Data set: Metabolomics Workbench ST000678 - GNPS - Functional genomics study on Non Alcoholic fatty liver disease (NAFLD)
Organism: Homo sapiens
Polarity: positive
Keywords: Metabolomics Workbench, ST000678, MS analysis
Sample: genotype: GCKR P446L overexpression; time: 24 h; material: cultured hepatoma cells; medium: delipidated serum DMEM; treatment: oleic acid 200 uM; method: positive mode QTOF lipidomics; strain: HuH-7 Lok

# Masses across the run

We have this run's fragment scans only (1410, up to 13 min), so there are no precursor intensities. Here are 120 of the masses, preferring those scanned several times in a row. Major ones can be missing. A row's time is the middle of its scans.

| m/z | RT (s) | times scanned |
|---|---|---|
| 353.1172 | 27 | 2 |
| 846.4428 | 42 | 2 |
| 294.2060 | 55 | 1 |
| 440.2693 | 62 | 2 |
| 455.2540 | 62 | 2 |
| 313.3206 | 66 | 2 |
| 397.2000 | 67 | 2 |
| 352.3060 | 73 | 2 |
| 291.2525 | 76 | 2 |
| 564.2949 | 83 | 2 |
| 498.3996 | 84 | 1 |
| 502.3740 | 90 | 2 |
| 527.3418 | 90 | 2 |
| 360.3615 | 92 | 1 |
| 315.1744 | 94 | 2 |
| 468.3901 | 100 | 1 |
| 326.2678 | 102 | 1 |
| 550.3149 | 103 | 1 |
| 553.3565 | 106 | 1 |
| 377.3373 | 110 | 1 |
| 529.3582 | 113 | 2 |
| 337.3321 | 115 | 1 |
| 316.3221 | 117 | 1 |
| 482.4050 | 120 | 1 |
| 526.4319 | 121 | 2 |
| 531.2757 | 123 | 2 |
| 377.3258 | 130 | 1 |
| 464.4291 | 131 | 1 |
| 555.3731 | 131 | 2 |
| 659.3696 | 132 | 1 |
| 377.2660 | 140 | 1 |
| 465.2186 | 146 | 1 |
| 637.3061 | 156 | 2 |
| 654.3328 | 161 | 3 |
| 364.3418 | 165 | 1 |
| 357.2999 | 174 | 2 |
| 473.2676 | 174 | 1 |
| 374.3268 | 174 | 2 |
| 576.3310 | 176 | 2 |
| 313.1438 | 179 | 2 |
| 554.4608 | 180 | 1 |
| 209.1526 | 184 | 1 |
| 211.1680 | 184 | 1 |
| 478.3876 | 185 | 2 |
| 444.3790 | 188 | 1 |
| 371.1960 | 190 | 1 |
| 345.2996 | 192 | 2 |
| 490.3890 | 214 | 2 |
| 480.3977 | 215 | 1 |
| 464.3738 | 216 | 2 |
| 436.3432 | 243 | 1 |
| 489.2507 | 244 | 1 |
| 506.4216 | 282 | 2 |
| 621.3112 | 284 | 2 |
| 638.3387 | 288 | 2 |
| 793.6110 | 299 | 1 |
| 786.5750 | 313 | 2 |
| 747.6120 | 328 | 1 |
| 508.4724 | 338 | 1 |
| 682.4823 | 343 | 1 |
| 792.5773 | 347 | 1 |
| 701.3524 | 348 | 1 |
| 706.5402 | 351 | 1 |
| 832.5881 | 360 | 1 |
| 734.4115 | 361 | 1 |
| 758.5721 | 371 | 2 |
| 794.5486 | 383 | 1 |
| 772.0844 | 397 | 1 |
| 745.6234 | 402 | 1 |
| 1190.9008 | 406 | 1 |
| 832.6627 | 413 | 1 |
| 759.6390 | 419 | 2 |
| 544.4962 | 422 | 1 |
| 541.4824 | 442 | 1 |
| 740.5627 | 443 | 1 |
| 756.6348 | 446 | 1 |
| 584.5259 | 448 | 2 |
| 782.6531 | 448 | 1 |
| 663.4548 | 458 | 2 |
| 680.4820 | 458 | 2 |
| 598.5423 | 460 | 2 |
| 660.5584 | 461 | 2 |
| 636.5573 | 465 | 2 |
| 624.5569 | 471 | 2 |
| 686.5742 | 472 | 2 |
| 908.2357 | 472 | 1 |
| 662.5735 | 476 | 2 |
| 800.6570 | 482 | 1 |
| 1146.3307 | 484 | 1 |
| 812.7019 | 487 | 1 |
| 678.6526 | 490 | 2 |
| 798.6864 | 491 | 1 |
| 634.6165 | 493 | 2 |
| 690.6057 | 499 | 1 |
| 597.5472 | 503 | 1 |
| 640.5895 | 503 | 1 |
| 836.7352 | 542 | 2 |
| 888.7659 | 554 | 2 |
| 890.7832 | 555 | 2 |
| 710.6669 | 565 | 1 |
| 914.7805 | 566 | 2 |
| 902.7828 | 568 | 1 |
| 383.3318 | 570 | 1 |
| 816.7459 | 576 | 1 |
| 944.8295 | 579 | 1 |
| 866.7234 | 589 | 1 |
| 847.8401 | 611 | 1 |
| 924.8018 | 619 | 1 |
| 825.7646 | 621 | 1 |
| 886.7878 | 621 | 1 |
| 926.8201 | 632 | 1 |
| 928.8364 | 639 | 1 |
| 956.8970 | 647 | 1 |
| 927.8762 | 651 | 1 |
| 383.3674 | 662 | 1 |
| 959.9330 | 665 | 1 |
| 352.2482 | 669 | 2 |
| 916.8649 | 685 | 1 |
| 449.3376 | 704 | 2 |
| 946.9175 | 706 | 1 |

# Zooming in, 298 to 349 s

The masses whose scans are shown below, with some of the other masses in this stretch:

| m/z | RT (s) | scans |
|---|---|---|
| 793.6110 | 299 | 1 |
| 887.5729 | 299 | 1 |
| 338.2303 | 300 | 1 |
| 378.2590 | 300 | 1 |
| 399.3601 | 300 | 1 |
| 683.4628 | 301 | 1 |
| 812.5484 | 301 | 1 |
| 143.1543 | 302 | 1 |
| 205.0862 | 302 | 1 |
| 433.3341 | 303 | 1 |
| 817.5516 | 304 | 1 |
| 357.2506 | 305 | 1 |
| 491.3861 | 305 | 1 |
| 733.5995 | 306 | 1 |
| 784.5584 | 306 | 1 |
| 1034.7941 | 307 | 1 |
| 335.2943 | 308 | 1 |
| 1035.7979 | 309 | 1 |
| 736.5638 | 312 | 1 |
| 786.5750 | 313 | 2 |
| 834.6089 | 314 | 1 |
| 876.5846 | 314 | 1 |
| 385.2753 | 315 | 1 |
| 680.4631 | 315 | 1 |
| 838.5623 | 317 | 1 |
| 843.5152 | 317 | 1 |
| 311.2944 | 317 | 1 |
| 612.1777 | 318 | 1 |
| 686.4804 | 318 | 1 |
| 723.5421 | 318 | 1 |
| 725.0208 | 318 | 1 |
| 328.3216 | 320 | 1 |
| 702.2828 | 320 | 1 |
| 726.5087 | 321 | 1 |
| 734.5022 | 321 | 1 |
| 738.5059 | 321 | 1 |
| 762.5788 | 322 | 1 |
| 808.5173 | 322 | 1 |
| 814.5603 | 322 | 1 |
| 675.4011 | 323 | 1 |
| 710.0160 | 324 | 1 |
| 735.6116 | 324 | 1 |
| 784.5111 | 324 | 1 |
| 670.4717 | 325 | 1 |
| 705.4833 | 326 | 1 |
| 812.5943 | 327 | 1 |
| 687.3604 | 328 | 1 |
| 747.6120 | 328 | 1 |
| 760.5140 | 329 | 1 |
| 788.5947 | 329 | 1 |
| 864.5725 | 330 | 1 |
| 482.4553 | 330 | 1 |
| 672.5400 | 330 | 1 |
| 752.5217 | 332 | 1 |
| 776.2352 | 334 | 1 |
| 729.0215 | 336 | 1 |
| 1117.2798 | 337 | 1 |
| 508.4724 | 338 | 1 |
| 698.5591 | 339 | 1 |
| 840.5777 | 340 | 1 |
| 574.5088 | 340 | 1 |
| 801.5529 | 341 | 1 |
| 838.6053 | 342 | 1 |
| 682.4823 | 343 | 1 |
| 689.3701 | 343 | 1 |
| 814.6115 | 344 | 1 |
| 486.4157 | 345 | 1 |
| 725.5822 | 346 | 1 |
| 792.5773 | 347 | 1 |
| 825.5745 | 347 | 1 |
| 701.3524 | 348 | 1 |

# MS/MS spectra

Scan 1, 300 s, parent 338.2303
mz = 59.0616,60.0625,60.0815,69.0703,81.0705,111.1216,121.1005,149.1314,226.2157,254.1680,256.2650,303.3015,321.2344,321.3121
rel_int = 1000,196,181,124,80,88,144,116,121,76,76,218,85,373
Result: Small ions: 121.1005 C9H13+, 81.0705 C6H9+, 69.0703 C5H9+, 60.0815 C3H10N+.

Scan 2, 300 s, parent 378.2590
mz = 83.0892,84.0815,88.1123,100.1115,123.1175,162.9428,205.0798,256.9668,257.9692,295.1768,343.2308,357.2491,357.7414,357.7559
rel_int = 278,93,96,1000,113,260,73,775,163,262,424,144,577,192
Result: Small ions: 123.1175 C9H15+, 100.1115 C6H14N+, 88.1123 C5H14N+, 84.0815 C5H10N+.

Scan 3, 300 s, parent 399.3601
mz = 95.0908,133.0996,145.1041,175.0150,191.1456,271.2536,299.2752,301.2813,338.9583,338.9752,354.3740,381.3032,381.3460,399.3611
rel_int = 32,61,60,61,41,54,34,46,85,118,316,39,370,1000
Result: Ion formula C28H47O+; adduct and structure open. This scan alone may not settle the call.

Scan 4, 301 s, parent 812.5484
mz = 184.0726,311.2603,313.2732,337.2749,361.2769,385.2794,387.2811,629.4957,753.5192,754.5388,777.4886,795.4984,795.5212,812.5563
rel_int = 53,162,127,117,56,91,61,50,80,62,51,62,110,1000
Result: Mass differences fit NH3 to 795.5212.

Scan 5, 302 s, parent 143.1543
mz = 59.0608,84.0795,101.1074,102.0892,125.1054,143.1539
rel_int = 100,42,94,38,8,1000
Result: Likely formula C8H18N2 ([M+H]+, ion C8H19N2+). Confidence 0.87. Class: Organonitrogen compounds.
Assigned peaks: m/z 143.1539 C8H19N2+ precursor; m/z 101.1074 C5H13N2+; m/z 59.0608 C2H7N2+
Possible structures for C8H18N2 [M+H]+ (probability): N,N'-di(propan-2-yl)ethene-1,2-diamine, CC(C)NC=CNC(C)C (0.06); N,N'-di(propan-2-yl)ethanimidamide, CC(=NC(C)C)NC(C)C (0.06); none of these (0.88)

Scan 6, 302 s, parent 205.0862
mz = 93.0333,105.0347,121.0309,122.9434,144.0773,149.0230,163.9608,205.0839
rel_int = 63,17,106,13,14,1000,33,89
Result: Ion formula C12H13O3+; adduct and structure open. Confidence 1.00. Class: Benzene and substituted derivatives.
Assigned peaks: m/z 205.0839 C12H13O3+ precursor; m/z 149.0230 C8H5O3+; m/z 93.0333 C6H5O+

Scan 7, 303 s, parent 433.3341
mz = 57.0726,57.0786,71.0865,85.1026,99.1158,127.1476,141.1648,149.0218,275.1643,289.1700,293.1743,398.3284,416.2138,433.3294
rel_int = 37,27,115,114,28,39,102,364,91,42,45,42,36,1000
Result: Ion formula C27H45O4+; adduct and structure open. This scan alone may not settle the call.

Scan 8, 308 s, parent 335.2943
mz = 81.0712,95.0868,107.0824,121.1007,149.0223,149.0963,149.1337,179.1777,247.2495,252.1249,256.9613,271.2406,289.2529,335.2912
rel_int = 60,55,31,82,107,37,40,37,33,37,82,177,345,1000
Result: Small ions: 149.0963 C10H13O+, 121.1007 C9H13+.

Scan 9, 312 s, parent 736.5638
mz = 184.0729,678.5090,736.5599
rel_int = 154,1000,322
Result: Ion formula probably C44H71N7NaO+. This scan alone may not settle the call. Confidence 0.79.
Assigned peaks: m/z 736.5599 C44H71N7NaO+ precursor; m/z 678.5090 C42H65N5NaO+

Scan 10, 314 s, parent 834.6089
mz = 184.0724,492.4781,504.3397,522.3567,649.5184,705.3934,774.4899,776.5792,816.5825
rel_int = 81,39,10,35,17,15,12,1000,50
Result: Ion formula C48H85NO8P+; adduct and structure open.

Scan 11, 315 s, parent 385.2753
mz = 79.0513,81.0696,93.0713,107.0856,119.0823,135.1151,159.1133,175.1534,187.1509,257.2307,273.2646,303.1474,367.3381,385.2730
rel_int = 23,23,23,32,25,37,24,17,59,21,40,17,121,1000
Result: Ion formula probably C25H37O3+. The call may need more than this one scan.

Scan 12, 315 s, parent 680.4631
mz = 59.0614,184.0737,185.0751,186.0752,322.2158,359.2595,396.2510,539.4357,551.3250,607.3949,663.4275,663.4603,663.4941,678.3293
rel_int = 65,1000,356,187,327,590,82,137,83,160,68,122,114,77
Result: Lipid: PC O-30:6 (C38H66NO7P, [M+H]+).
Assigned peaks: m/z 663.4603 C38H66NO6P+•; m/z 396.2510 C18H39NO6P+; m/z 359.2595 C23H35O3+; m/z 322.2158 C22H28NO+; m/z 186.0752 C8H12NO4+; m/z 184.0737 C5H15NO4P+

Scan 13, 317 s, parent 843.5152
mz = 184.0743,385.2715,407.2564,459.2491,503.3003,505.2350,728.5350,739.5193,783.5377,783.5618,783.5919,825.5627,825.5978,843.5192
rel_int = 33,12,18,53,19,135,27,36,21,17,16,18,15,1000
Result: Ion formula probably C46H77NaO10P+. Confidence 0.80. Class: Glycerophospholipids.

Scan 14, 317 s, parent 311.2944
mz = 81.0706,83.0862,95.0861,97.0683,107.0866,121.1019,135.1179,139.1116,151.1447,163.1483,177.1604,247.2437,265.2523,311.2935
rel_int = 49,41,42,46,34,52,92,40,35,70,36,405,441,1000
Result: Likely formula C20H38O2 ([M+H]+, ion C20H39O2+). Confidence 0.94.
Assigned peaks: m/z 311.2935 C20H39O2+ precursor; m/z 265.2523 C18H33O+; m/z 163.1483 C12H19+; m/z 139.1116 C9H15O+; m/z 121.1019 C9H13+; m/z 95.0861 C7H11+; m/z 83.0862 C6H11+; m/z 81.0706 C6H9+

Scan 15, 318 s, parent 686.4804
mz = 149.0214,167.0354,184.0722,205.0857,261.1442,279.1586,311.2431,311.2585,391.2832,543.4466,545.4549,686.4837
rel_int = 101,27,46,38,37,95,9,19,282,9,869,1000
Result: Formula only (level 4): ion C37H69NO8P+; adduct uncertain.
Assigned peaks: m/z 545.4549 C35H61O4+; m/z 391.2832 C24H39O4+; m/z 279.1586 C16H23O4+; m/z 205.0857 C12H13O3+; m/z 184.0722 C5H15NO4P+

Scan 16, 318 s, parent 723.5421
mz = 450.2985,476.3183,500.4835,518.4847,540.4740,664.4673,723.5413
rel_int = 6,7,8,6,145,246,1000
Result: A weak lead: SM 34:2;O2, C39H77N2O6P, [M+Na]+. Confidence 0.55.
Assigned peaks: m/z 723.5413 C39H77N2NaO6P+ precursor; m/z 664.4673 C36H68NNaO6P+

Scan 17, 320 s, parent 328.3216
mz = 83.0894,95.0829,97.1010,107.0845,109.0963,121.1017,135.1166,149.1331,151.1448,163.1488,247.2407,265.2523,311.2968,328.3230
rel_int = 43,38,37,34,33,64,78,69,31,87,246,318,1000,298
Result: Appears at about the same time as scan 14, and the two masses fit one molecule, C20H38O2, as [M+H]+ there and [M+NH4]+ here. The ion is then C20H42NO2+.

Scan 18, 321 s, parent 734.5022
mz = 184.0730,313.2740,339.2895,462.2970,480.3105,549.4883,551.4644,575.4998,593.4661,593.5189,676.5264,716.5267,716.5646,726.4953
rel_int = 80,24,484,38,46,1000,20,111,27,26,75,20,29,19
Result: Fragments are those of a phosphatidylserine. Mass fits PS 32:1, C38H72NO10P, as [M+H]+. Only the total of carbons and double bonds is known.
Assigned peaks: m/z 575.4998 C37H67O4+; m/z 549.4883 C35H65O4+; m/z 480.3105 C23H47NO7P+; m/z 339.2895 C21H39O3+

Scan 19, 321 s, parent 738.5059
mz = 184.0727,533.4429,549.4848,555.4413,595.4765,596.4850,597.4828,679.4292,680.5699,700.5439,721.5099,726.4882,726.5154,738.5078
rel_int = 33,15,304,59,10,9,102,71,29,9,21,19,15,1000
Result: Ion formula probably C39H74NNaO8P+. Confidence 0.72. Class: Glycerophospholipids.
Assigned peaks: m/z 738.5078 C39H74NNaO8P+ precursor; m/z 679.4292 C36H65NaO8P+; m/z 597.4828 C37H66NaO4+; m/z 555.4413 C36H59O4+

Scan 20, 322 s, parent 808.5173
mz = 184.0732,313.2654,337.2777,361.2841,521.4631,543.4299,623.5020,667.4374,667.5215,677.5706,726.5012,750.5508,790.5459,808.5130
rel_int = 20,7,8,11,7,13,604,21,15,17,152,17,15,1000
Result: PS 38:6, C44H74NO10P, [M+H]+; phosphatidylserine by its class-specific fragments.

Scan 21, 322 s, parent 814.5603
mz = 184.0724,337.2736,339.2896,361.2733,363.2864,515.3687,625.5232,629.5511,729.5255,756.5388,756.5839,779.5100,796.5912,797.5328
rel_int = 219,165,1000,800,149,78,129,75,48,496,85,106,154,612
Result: Ion formula C44H81NO10P+; adduct and structure open. Confidence 0.99. Class: Glycerophospholipids.
Assigned peaks: m/z 797.5328 C44H78O10P+; m/z 629.5511 C41H73O4+; m/z 515.3687 C25H56O8P+; m/z 361.2733 C23H37O3+; m/z 339.2896 C21H39O3+; m/z 337.2736 C21H37O3+; m/z 184.0724 C5H15NO4P+

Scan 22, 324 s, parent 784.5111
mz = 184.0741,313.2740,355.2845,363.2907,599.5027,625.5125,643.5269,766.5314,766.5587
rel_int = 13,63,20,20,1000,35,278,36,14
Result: PS 36:4, C42H74NO10P, [M+H]+; phosphatidylserine by its class-specific fragments. Only the total of carbons and double bonds is known.
Assigned peaks: m/z 643.5269 C41H71O5+; m/z 599.5027 C39H67O4+; m/z 313.2740 C19H37O3+

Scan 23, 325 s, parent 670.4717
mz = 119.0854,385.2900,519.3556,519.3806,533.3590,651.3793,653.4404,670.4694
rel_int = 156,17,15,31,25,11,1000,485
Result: Likely formula C40H60O7 ([M+NH4]+, ion C40H64NO7+). Confidence 0.78.
Assigned peaks: m/z 670.4694 C40H64NO7+ precursor; m/z 653.4404 C40H61O7+; m/z 119.0854 C9H11+

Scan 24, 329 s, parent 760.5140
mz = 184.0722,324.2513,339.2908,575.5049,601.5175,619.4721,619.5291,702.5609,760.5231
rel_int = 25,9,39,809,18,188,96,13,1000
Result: phosphatidylserine; PS 34:2; C40H74NO10P; [M+H]+.
Assigned peaks: m/z 619.5291 C39H71O5+; m/z 575.5049 C37H67O4+

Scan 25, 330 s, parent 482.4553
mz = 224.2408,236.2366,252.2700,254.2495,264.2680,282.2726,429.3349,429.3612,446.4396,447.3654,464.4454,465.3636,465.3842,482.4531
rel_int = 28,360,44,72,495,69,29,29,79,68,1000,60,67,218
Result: Ion formula probably C30H60NO3+. This scan alone may not settle the call. Confidence 0.66.
Assigned peaks: m/z 482.4531 C30H60NO3+ precursor; m/z 464.4454 C30H58NO2+; m/z 264.2680 C18H34N+; m/z 236.2366 C16H30N+

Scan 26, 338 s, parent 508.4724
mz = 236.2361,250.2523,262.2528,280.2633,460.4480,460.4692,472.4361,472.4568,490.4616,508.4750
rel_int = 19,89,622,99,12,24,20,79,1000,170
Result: A weak lead: Cer 32:2;O2, C32H61NO3, [M+H]+. Confidence 0.67.
Assigned peaks: m/z 508.4750 C32H62NO3+ precursor; m/z 490.4616 C32H60NO2+; m/z 280.2633 C18H34NO+; m/z 262.2528 C18H32N+; m/z 250.2523 C17H32N+

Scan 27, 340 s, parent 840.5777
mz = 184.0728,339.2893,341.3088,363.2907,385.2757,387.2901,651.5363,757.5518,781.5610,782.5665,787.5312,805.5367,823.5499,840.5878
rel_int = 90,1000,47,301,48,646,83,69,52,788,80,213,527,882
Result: Ion formula C46H83NO10P+; adduct and structure open. Confidence 0.99. Class: Glycerophospholipids.
Assigned peaks: m/z 823.5499 C46H80O10P+; m/z 805.5367 C46H78O9P+; m/z 782.5665 C44H81NO8P+; m/z 387.2901 C25H39O3+; m/z 363.2907 C23H39O3+; m/z 339.2893 C21H39O3+; m/z 184.0728 C5H15NO4P+

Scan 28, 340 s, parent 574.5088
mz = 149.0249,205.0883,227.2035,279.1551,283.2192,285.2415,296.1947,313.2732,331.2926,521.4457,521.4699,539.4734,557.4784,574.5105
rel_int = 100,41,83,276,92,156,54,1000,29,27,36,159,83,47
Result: Tentative formulas, best first: C33H68NO6+ 0.21.

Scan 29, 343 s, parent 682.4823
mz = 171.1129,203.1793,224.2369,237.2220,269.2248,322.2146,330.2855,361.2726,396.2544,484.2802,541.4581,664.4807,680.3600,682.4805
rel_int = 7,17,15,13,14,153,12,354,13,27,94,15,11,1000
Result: Ion formula probably C38H69NO7P+.
Assigned peaks: m/z 682.4805 C38H69NO7P+ precursor; m/z 541.4581 C36H61O3+; m/z 484.2802 C25H43NO6P+; m/z 361.2726 C23H37O3+; m/z 224.2369 C15H30N+; m/z 203.1793 C15H23+

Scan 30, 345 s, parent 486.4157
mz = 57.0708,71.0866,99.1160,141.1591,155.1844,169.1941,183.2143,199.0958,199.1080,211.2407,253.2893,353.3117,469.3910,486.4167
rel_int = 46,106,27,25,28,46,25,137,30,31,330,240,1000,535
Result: Likely formula C28H52O5 ([M+NH4]+, ion C28H56NO5+). Confidence 0.96.
Assigned peaks: m/z 486.4167 C28H56NO5+ precursor; m/z 469.3910 C28H53O5+; m/z 253.2893 C18H37+; m/z 199.0958 C10H15O4+; m/z 169.1941 C12H25+; m/z 57.0708 C4H9+

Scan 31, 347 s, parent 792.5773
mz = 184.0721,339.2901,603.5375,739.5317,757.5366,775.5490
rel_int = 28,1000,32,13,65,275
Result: Likely formula C42H79O10P ([M+NH4]+, ion C42H83NO10P+). Confidence 0.97. Class: Glycerophospholipids.
Assigned peaks: m/z 775.5490 C42H80O10P+; m/z 757.5366 C42H78O9P+; m/z 339.2901 C21H39O3+

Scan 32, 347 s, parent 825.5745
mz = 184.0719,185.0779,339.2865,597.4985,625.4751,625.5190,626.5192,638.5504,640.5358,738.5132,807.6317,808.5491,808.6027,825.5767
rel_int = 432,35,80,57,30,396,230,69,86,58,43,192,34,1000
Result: Ion formula probably C45H82N2O9P+. This scan alone may not settle the call. Confidence 0.72.
Assigned peaks: m/z 825.5767 C45H82N2O9P+ precursor; m/z 808.5491 C45H79NO9P+

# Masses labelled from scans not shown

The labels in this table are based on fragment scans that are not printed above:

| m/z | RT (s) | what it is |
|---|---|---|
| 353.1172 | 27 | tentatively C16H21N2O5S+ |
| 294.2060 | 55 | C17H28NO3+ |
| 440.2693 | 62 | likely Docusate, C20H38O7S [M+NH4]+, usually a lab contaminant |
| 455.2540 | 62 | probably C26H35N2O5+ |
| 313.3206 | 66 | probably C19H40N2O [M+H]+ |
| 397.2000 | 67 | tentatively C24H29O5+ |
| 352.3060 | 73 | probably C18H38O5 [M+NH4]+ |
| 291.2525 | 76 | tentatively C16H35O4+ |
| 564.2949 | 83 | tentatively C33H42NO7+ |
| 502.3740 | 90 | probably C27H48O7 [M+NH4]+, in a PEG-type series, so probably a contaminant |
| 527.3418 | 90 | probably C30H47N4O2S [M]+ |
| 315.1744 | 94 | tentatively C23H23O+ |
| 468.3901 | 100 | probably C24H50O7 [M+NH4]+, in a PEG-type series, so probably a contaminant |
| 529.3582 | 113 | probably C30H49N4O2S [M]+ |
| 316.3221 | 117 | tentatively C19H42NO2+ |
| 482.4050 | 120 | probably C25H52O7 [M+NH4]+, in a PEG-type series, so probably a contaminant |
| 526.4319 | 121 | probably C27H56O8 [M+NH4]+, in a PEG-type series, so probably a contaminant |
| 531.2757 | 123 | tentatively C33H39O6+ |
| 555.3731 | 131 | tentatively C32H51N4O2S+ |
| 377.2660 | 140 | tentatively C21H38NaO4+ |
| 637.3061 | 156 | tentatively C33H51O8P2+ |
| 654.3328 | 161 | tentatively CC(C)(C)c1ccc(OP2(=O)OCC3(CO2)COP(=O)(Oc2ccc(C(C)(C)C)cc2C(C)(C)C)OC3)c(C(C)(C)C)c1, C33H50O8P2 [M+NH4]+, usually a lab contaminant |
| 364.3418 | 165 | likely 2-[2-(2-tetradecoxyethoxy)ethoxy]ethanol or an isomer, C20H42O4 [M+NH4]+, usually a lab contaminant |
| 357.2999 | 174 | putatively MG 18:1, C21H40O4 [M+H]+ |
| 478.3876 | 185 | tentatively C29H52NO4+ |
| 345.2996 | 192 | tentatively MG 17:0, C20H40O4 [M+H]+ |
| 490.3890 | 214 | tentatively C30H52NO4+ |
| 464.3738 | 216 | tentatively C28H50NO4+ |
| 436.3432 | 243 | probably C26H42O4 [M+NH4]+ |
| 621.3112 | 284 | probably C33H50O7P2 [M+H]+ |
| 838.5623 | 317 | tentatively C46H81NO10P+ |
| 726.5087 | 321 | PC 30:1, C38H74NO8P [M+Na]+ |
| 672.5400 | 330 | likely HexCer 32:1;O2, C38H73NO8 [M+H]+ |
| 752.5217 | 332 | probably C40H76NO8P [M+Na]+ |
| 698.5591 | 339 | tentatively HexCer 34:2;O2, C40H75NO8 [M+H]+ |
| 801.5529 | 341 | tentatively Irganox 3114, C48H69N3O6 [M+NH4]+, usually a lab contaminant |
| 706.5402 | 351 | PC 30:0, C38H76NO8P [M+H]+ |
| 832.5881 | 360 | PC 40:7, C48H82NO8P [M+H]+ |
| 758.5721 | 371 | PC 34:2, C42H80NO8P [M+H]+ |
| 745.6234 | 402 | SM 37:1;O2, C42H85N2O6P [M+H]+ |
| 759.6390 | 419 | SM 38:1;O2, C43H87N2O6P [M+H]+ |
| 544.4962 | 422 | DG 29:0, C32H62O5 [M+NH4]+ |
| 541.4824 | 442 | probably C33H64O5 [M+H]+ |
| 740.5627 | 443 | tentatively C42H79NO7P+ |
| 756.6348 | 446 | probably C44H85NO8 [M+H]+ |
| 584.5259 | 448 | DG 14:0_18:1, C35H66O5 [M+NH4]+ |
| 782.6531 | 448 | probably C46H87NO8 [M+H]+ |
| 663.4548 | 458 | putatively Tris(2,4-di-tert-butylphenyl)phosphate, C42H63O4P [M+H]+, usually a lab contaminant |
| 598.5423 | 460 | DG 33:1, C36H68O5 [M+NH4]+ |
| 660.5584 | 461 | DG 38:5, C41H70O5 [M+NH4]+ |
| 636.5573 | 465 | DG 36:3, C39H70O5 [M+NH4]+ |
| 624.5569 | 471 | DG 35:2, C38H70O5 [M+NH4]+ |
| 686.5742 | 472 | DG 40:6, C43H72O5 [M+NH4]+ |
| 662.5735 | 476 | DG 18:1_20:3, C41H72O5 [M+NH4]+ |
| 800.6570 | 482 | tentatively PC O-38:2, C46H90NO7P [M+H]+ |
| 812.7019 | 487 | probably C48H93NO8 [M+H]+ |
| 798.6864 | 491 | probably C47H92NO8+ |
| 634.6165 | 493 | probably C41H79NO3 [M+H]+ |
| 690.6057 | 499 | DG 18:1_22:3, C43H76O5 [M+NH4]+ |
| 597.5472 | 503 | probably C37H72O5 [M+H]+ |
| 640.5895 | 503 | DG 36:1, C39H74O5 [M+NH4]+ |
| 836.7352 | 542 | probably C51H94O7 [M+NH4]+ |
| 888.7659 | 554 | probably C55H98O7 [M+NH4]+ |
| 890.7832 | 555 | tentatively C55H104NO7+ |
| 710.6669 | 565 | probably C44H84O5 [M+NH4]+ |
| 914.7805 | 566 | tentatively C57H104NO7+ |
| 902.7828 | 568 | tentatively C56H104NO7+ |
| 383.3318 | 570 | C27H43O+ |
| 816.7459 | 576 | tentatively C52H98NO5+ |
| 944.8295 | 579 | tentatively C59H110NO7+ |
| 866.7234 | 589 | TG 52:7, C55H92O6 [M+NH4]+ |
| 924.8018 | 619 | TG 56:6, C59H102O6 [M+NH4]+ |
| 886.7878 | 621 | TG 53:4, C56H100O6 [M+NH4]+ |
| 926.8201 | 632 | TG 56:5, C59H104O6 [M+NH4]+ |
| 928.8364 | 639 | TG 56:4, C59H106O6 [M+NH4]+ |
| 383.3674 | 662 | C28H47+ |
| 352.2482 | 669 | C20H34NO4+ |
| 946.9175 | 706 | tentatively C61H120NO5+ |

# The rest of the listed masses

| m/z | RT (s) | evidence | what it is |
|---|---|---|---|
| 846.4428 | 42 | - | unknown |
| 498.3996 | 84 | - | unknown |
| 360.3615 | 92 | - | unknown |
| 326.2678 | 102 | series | probably a PEG-type polymer or detergent, one of a series 44.026 Da apart in neutral mass |
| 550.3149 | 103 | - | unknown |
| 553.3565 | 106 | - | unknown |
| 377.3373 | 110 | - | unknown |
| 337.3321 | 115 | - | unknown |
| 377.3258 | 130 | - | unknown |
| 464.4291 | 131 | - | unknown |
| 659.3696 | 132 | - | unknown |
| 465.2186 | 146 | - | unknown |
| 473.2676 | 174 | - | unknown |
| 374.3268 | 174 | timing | probably [M+NH4]+ of the molecule that gives 357.2999 (putatively MG 18:1) |
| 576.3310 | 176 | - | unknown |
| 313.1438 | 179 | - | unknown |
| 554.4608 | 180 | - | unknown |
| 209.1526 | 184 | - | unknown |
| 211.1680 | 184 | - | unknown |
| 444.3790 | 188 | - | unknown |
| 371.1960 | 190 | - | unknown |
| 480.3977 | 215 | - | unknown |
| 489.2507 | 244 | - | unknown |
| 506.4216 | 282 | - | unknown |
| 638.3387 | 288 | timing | probably [M+NH4]+ of the molecule that gives 621.3112 (C33H50O7P2) |
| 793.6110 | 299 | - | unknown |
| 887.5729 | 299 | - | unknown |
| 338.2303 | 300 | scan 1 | unknown |
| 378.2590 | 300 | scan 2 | unknown |
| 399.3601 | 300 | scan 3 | probably C28H47O+ |
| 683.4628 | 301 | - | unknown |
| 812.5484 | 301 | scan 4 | unknown |
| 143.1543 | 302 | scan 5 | probably C8H18N2 [M+H]+ |
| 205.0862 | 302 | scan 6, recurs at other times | C12H13O3+ (perhaps background, or a peak's tail) |
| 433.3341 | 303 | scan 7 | probably C27H45O4+ |
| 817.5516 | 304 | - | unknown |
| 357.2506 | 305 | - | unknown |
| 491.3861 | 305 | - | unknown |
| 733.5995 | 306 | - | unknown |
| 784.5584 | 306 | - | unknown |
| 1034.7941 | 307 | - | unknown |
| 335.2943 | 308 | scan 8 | unknown |
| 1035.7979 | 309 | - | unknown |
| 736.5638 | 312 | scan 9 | tentatively C44H71N7NaO+ |
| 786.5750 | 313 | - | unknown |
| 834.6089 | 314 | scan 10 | probably C48H85NO8P+ |
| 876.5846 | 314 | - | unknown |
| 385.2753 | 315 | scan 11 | tentatively C25H37O3+ |
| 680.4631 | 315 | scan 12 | PC O-30:6, C38H66NO7P [M+H]+ |
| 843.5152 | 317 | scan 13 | tentatively C46H77NaO10P+ |
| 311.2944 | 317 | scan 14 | probably C20H38O2 [M+H]+ |
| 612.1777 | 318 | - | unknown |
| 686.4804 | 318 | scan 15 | C37H69NO8P+ |
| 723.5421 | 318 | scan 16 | tentatively SM 34:2;O2, C39H77N2O6P [M+Na]+ |
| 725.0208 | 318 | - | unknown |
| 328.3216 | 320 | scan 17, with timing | probably [M+NH4]+ of the molecule that gives 311.2944 (C20H38O2) |
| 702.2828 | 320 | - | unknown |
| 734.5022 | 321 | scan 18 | PS 32:1, C38H72NO10P [M+H]+ |
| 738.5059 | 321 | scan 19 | tentatively C39H74NNaO8P+ |
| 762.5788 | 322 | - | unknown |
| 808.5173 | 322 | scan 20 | PS 38:6, C44H74NO10P [M+H]+ |
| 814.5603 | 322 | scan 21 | C44H81NO10P+ |
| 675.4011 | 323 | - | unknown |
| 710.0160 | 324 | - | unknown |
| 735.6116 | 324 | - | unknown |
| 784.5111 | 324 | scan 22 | PS 36:4, C42H74NO10P [M+H]+ |
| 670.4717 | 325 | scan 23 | probably C40H60O7 [M+NH4]+ |
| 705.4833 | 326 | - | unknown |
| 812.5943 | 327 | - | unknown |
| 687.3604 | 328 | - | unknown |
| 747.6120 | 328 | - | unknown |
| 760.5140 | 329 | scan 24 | PS 34:2, C40H74NO10P [M+H]+ |
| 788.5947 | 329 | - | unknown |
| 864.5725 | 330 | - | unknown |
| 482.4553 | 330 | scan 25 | tentatively C30H60NO3+ |
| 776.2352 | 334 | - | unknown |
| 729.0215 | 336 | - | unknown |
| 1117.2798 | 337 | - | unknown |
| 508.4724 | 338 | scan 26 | tentatively Cer 32:2;O2, C32H61NO3 [M+H]+ |
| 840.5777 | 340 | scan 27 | C46H83NO10P+ |
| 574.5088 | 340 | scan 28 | unknown |
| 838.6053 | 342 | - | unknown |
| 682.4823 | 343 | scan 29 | tentatively C38H69NO7P+ |
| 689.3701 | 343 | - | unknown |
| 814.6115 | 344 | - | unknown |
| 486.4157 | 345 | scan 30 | probably C28H52O5 [M+NH4]+ |
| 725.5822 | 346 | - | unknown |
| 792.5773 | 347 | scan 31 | probably C42H79O10P [M+NH4]+ |
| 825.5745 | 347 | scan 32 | tentatively C45H82N2O9P+ |
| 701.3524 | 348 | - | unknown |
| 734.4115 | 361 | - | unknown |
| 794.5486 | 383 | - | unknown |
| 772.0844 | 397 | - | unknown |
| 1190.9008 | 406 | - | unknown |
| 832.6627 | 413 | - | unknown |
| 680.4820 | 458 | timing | probably [M+NH4]+ of the molecule that gives 663.4548 (putatively Tris(2,4-di-tert-butylphenyl)phosphate), usually a lab contaminant |
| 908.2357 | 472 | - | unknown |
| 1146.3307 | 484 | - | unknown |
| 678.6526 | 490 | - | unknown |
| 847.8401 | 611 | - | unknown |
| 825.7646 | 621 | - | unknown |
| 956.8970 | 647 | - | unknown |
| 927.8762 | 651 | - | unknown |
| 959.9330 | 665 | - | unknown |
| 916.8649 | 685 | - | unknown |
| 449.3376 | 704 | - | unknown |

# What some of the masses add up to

- At 174 s, 2 masses probably come from one molecule, putatively MG 18:1 (C21H40O4): 357.2999 [M+H]+ and 374.3268 [M+NH4]+.
- At 284 s, 2 masses probably come from one molecule, C33H50O7P2: 621.3112 [M+H]+ and 638.3387 [M+NH4]+.
- At 317 s, 2 masses probably come from one molecule, C20H38O2: 311.2944 [M+H]+ and 328.3216 [M+NH4]+.
- At 458 s, 2 masses probably come from one molecule, putatively Tris(2,4-di-tert-butylphenyl)phosphate (C42H63O4P), usually a lab contaminant: 663.4548 [M+H]+ and 680.4820 [M+NH4]+.